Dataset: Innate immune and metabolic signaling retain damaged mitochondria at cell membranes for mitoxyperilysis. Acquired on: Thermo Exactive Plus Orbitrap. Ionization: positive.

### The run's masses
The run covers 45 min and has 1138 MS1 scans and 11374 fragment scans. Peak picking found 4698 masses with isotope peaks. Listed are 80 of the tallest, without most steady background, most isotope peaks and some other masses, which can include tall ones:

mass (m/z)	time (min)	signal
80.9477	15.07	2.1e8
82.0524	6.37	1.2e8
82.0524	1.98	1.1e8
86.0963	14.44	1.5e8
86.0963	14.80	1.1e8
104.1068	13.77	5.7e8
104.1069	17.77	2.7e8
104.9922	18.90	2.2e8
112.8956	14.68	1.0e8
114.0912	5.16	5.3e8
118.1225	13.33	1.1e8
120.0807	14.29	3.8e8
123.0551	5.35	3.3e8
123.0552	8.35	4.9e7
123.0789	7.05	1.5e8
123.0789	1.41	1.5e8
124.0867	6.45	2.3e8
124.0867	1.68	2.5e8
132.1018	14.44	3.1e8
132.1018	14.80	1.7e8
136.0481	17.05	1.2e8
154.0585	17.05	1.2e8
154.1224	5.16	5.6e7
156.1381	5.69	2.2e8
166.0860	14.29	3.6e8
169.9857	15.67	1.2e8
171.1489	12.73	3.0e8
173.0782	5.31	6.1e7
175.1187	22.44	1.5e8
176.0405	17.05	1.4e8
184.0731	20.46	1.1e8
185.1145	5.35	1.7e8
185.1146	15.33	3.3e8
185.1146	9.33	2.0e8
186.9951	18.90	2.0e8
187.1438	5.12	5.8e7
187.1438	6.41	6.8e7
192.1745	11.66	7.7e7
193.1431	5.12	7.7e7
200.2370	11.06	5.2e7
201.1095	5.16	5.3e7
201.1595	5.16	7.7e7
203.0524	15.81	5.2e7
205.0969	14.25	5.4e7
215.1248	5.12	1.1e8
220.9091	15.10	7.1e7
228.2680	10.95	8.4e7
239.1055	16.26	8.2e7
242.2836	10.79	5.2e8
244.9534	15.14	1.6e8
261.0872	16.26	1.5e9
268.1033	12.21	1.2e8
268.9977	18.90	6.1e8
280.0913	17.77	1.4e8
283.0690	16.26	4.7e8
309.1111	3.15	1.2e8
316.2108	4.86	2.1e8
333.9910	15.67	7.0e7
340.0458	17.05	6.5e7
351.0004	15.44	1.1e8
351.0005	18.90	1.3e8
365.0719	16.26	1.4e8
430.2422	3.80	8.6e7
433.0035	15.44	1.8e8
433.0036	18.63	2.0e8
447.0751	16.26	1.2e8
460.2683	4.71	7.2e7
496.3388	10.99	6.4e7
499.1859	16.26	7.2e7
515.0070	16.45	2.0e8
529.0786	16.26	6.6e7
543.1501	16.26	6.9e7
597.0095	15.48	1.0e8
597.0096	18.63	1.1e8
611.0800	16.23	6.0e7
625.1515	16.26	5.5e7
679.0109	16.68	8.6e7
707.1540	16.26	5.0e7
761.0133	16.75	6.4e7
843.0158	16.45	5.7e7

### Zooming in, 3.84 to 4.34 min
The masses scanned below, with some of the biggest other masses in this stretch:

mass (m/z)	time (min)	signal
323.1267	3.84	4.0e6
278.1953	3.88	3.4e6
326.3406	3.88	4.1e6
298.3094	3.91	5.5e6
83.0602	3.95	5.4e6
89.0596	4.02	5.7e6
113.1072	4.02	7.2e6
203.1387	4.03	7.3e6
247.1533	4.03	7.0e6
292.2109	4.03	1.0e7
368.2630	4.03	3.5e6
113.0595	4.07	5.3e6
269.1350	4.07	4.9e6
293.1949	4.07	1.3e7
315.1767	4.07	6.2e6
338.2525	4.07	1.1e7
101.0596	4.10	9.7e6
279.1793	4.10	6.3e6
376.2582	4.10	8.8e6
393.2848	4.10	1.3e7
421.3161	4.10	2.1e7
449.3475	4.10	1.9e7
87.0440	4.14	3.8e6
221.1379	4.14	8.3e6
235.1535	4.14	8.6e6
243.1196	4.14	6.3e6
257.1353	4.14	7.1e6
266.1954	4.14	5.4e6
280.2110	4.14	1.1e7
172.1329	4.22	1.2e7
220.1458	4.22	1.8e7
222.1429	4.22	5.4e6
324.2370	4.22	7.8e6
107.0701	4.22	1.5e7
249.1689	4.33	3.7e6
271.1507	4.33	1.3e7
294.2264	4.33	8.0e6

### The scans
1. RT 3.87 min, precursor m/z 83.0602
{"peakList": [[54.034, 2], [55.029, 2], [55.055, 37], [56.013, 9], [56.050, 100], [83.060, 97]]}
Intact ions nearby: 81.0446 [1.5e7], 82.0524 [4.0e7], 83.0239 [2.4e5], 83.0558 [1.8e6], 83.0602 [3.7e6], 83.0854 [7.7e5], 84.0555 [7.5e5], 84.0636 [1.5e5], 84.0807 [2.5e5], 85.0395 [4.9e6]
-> Likely formula C4H6N2 ([M+H]+, ion C4H7N2+). A better scan would help confirm this. Estimated probability 0.81.
Annotated peaks: 83.060 C4H7N2+ (precursor) | 56.050 C3H6N+ (loss of HCN)
Ranked candidates for C4H6N2 [M+H]+: Fomepizole, Cc1cn[nH]c1: 29% | 2-Methylimidazole, Cc1ncc[nH]1: 5% | 4-methylimidazole, Cc1cnc[nH]1: 4% | none of these: 62%

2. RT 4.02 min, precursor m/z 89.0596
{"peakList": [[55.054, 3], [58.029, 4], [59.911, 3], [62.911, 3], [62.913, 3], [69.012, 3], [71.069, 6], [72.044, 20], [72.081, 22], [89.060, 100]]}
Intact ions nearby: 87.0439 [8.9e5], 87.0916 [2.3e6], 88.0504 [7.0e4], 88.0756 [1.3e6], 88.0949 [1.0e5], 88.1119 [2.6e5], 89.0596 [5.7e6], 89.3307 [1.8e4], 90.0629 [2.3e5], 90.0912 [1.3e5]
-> Ion formula probably C4H9O2+. May be an in-source fragment.

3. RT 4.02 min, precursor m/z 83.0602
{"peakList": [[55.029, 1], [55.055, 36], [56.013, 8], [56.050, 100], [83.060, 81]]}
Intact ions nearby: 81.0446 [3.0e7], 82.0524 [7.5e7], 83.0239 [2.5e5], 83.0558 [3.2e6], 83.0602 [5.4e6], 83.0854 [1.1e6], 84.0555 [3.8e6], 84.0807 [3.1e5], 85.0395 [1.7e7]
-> Likely formula C4H6N2 ([M+H]+, ion C4H7N2+). Estimated probability 0.83.
Annotated peaks: 83.060 C4H7N2+ (precursor) | 56.050 C3H6N+ (loss of HCN)
Ranked candidates for C4H6N2 [M+H]+: Fomepizole, Cc1cn[nH]c1: 33% | 4-methylimidazole, Cc1cnc[nH]1: 5% | 1-Methylimidazole, Cn1ccnc1: 5% | none of these: 57%

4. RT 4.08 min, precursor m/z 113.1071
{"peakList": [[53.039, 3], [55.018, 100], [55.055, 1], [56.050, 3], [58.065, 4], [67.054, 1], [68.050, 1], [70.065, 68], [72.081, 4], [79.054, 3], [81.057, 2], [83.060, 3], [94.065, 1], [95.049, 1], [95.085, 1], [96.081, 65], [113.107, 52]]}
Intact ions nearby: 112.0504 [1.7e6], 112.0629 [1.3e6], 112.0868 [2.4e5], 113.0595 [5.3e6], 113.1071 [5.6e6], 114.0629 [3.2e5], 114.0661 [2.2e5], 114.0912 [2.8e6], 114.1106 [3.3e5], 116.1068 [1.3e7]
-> Composition C6H13N2+; not identified further. Estimated probability 0.96. The spectrum may be mixed.
Annotated peaks: 113.107 C6H13N2+ (precursor) | 96.081 C6H10N+ (loss of NH3) | 70.065 C4H8N+ (loss of C2H5N)

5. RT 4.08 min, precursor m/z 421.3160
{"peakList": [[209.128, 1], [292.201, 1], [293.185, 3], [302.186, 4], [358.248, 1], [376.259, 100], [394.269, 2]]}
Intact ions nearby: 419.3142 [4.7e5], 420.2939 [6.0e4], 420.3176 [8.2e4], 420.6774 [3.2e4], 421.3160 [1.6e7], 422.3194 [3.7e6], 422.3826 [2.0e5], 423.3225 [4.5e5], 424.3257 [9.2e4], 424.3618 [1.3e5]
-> Losses from the precursor: C2H7N to 376.259. Candidate ion formulas, none certain: C23H41N4O3+ 0.85. If right, neutral C23H40N4O3, [M+H]+.

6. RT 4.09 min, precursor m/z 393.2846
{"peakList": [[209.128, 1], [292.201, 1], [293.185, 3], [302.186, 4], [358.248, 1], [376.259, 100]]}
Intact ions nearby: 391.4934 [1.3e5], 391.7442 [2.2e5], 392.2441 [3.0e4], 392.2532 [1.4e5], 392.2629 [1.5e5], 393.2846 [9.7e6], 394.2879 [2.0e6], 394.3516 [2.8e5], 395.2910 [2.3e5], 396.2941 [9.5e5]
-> [M+NH4]+ of C21H33N3O3; best candidate, uncertain: CC(C)(C)C(=O)Nc1cc(NC(=O)C(C)(C)C)cc(NC(=O)C(C)(C)C)c1. Estimated probability 0.65. Class: Benzene and substituted derivatives.
Annotated peaks: 376.259 C21H34N3O3+ (loss of NH3)
Ranked candidates for C21H33N3O3 [M+NH4]+: CC(C)(C)C(=O)Nc1cc(NC(=O)C(C)(C)C)cc(NC(=O)C(C)(C)C)c1: 65% | N-[3,5-bis(2-methylbutanoylamino)phenyl]-2-methylbutanamide, CCC(C)C(=O)Nc1cc(NC(=O)C(C)CC)cc(NC(=O)C(C)CC)c1: 5% | none of these: 30%

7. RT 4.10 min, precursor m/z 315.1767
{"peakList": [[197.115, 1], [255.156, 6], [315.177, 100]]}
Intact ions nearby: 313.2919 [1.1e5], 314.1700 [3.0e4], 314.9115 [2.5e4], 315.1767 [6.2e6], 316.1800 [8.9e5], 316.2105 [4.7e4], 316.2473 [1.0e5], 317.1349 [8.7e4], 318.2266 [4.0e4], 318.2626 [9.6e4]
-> Likely formula C14H28O6 ([M+Na]+, ion C14H28NaO6+). Another ion of the same compound would help confirm this. Estimated probability 0.89.
Annotated peaks: 315.177 C14H28NaO6+ (precursor) | 255.156 C12H24NaO4+ (loss of C2H4O2) | 197.115 C9H18NaO3+ (loss of C5H10O3)

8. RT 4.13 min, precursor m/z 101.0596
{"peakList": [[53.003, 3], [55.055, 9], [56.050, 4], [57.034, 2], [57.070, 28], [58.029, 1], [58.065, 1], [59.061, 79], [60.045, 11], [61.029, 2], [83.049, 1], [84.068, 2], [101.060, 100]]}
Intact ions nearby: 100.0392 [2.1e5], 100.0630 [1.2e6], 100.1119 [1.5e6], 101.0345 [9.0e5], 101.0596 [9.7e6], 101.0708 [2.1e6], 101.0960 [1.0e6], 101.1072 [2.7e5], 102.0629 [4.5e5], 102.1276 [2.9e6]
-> Likely formula C5H8O2 ([M+H]+, ion C5H9O2+).

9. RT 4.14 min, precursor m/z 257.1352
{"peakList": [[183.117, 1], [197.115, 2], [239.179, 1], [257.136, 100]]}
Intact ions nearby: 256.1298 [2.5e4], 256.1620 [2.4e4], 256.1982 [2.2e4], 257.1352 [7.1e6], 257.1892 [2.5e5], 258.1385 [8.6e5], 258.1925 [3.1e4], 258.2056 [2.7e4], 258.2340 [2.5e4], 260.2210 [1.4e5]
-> Ion formula probably C11H22NaO5+. Estimated probability 0.87.
Annotated peaks: 257.136 C11H22NaO5+ (precursor) | 197.115 C9H18NaO3+ (loss of C2H4O2)
Ranked candidates for C11H22O5 [M+Na]+: [(2R)-4,4-diethoxy-2-(hydroxymethyl)butyl] acetate, CCOC(CC(CO)COC(C)=O)OCC: 12% | none of these: 88%

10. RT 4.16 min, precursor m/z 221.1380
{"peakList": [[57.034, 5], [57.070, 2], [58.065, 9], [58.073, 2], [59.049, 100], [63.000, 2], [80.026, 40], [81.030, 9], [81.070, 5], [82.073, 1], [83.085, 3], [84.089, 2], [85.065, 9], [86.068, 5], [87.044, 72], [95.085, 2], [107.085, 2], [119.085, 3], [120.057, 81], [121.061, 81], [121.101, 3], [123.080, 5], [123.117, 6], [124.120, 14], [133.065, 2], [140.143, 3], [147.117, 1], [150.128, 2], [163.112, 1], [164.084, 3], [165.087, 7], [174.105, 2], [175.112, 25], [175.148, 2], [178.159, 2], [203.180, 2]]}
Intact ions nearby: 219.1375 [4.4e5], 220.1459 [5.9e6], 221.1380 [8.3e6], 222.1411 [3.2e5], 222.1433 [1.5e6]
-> Likely formula C10H20O5 ([M+H]+, ion C10H21O5+). A better scan would help confirm this. Estimated probability 0.70.
Annotated peaks: 123.117 C9H15+ | 123.080 C8H11O+ | 120.057 C8H8O+• | 87.044 C4H7O2+ (loss of C6H14O3) | 85.065 C5H9O+ (loss of C5H12O4) | 81.070 C6H9+ | 80.026 C5H4O+• | 59.049 C3H7O+ (loss of C7H14O4) | 57.034 C3H5O+ (loss of C7H16O4)
Ranked candidates for C10H20O5 [M+H]+: 15-Crown-5, C1COCCOCCOCCOCCO1: 12% | none of these: 88%

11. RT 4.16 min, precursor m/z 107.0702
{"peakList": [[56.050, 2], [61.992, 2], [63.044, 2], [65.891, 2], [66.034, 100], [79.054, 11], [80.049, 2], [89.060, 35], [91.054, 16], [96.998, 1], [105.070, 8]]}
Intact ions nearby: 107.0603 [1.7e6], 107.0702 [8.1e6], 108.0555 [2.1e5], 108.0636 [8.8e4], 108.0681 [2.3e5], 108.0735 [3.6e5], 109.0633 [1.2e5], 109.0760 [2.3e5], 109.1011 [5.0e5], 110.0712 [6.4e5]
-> Composition C4H11O3+; not identified further. Much of the strong signal is not assigned to this ion.

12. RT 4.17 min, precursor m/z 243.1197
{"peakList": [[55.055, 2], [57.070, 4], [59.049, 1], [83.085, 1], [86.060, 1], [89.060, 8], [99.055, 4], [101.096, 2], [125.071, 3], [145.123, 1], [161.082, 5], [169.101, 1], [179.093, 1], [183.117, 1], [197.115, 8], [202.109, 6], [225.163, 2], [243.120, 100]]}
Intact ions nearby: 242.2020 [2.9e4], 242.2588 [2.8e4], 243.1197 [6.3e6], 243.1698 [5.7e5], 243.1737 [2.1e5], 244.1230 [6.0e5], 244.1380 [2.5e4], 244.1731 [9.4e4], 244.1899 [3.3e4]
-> Appears at about the same time as scan 10, and the two masses fit one molecule, C10H20O5, as [M+H]+ there and [M+Na]+ here. So this ion is probably C10H20NaO5+.
Annotated peaks: 243.120 C10H20NaO5+ (precursor) | 197.115 C9H18NaO3+ (loss of CH2O2) | 145.123 C8H17O2+ (loss of C2H3NaO3) | 101.096 C6H13O+ (loss of C4H7NaO4) | 89.060 C4H9O2+ (loss of C6H11NaO3) | 83.085 C6H11+ (loss of C4H9NaO5) | 59.049 C3H7O+ (loss of C7H13NaO4) | 57.070 C4H9+ (loss of C6H11NaO5) | 55.055 C4H7+ (loss of C6H13NaO5)

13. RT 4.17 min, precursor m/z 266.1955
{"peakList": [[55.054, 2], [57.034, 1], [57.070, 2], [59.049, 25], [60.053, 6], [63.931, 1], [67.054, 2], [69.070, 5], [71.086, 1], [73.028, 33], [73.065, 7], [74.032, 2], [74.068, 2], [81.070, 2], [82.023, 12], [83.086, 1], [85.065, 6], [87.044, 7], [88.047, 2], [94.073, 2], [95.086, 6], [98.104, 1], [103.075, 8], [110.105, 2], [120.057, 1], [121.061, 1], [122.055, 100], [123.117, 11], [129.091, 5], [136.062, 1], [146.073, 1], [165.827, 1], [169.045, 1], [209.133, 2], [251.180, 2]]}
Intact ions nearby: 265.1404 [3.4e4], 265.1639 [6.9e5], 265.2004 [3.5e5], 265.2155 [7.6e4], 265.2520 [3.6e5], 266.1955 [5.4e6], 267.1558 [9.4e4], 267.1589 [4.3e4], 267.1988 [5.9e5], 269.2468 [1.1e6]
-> Composition C12H28NO5+; not identified further. A better scan would help confirm this. Much of the strong signal is not assigned to this ion.

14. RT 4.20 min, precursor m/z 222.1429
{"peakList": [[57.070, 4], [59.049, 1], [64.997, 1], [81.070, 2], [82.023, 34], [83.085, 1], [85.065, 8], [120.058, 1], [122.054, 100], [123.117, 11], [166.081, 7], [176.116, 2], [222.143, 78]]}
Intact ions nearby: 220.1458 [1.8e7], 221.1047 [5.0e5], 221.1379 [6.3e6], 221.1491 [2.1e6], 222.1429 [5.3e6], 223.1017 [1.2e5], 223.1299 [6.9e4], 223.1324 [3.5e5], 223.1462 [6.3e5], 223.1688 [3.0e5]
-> Ion formula probably C11H23ClNO+. What was isolated is the M+2 isotope of that ion.

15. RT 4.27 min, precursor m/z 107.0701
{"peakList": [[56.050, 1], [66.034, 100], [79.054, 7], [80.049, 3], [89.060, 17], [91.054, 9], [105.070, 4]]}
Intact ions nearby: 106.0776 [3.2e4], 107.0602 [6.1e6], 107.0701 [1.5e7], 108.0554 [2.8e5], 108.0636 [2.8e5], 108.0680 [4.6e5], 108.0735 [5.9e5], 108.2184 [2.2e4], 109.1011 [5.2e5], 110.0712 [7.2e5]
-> Composition C4H11O3+; not identified further. Much of the strong signal is not assigned to this ion.

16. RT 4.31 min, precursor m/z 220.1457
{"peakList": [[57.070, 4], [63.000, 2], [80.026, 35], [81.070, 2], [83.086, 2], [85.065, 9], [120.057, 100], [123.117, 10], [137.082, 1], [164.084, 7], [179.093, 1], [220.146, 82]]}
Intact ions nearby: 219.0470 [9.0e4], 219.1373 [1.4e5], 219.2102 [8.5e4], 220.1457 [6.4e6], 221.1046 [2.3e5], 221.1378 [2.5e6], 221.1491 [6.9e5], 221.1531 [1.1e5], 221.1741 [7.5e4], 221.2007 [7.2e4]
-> Likely formula C11H22ClNO ([M+H]+, ion C11H23ClNO+). Estimated probability 0.80. Class: Piperidines.
Annotated peaks: 220.146 C11H23ClNO+ (precursor) | 164.084 C7H15ClNO+ (loss of C4H8) | 123.117 C9H15+ | 120.057 C5H11ClN+ (loss of C6H12O) | 85.065 C5H9O+ (loss of C6H14ClN) | 80.026 C2H7ClN+ (loss of C9H16O)
Ranked candidates for C11H22ClNO [M+H]+: CC1(C)CC(O)CC(C)(C)N1CCCl (in silico): 18% | none of these: 82%

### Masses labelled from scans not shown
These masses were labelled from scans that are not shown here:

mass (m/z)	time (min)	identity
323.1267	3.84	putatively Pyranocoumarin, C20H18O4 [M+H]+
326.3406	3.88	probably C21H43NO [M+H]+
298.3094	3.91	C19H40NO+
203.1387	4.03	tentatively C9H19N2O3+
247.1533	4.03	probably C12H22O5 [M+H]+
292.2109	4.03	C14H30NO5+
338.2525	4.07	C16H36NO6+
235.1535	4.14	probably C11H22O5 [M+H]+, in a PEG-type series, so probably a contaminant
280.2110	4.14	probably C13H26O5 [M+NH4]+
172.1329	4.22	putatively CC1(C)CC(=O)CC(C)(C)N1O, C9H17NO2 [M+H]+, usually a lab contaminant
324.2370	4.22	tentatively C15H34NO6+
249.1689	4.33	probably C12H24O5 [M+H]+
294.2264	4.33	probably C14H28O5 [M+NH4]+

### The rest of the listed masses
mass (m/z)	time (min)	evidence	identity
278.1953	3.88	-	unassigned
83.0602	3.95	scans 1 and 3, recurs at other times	probably C4H6N2 [M+H]+ (perhaps background, or a peak's tail)
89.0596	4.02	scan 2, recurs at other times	tentatively C4H9O2+ (perhaps background, or a peak's tail)
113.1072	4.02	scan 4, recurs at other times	C6H13N2+ (the spectrum may be mixed) (perhaps background, or a peak's tail)
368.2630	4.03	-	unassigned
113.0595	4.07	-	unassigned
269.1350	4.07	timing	probably [M+Na]+ of the molecule that gives 247.1533 (C12H22O5)
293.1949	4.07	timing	probably [M+H]+ of the molecule that gives 315.1767 (C14H28O6)
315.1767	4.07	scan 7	probably C14H28O6 [M+Na]+
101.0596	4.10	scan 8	probably C5H8O2 [M+H]+
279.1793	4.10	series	probably an ethoxylated polymer, in a series 44.026 Da apart in neutral mass
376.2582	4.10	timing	probably [M+H]+ of the molecule that gives 393.2848 (C21H33N3O3), usually a lab contaminant
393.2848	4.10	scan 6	tentatively CC(C)(C)C(=O)Nc1cc(NC(=O)C(C)(C)C)cc(NC(=O)C(C)(C)C)c1, C21H33N3O3 [M+NH4]+, usually a lab contaminant
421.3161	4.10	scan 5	unassigned
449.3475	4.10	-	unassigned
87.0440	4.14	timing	probably an in-source fragment of the molecule that gives 221.1379 (C10H20O5)
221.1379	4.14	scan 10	probably C10H20O5 [M+H]+
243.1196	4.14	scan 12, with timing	probably [M+Na]+ of the molecule that gives 221.1379 (C10H20O5)
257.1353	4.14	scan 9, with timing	probably [M+Na]+ of the molecule that gives 235.1535 (C11H22O5), in a PEG-type series, so probably a contaminant
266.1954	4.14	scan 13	probably C12H28NO5+ (the spectrum may be mixed)
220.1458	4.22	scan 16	probably C11H22ClNO [M+H]+
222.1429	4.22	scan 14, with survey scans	probably an isotope peak of 220.1458
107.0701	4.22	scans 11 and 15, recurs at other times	probably C4H11O3+ (the spectrum may be mixed) (perhaps background, or a peak's tail)
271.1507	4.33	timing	probably [M+Na]+ of the molecule that gives 249.1689 (C12H24O5)

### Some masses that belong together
- At 4.03 min, 2 masses probably come from one molecule, C12H22O5: 247.1533 [M+H]+ and 269.1350 [M+Na]+.
- At 4.07 min, 2 masses probably come from one molecule, C14H28O6: 315.1767 [M+Na]+ and 293.1949 [M+H]+.
- At 4.10 min, 2 masses probably come from one molecule, tentatively CC(C)(C)C(=O)Nc1cc(NC(=O)C(C)(C)C)cc(NC(=O)C(C)(C)C)c1 (C21H33N3O3), usually a lab contaminant: 393.2848 [M+NH4]+ and 376.2582 [M+H]+.
- At 4.14 min, 3 masses probably come from one molecule, C10H20O5: 221.1379 [M+H]+, 243.1196 [M+Na]+ and 87.0440 fragment.
- At 4.14 min, 2 masses probably come from one molecule, C11H22O5, in a PEG-type series, so probably a contaminant: 235.1535 [M+H]+ and 257.1353 [M+Na]+.
- At 4.33 min, 2 masses probably come from one molecule, C12H24O5: 249.1689 [M+H]+ and 271.1507 [M+Na]+.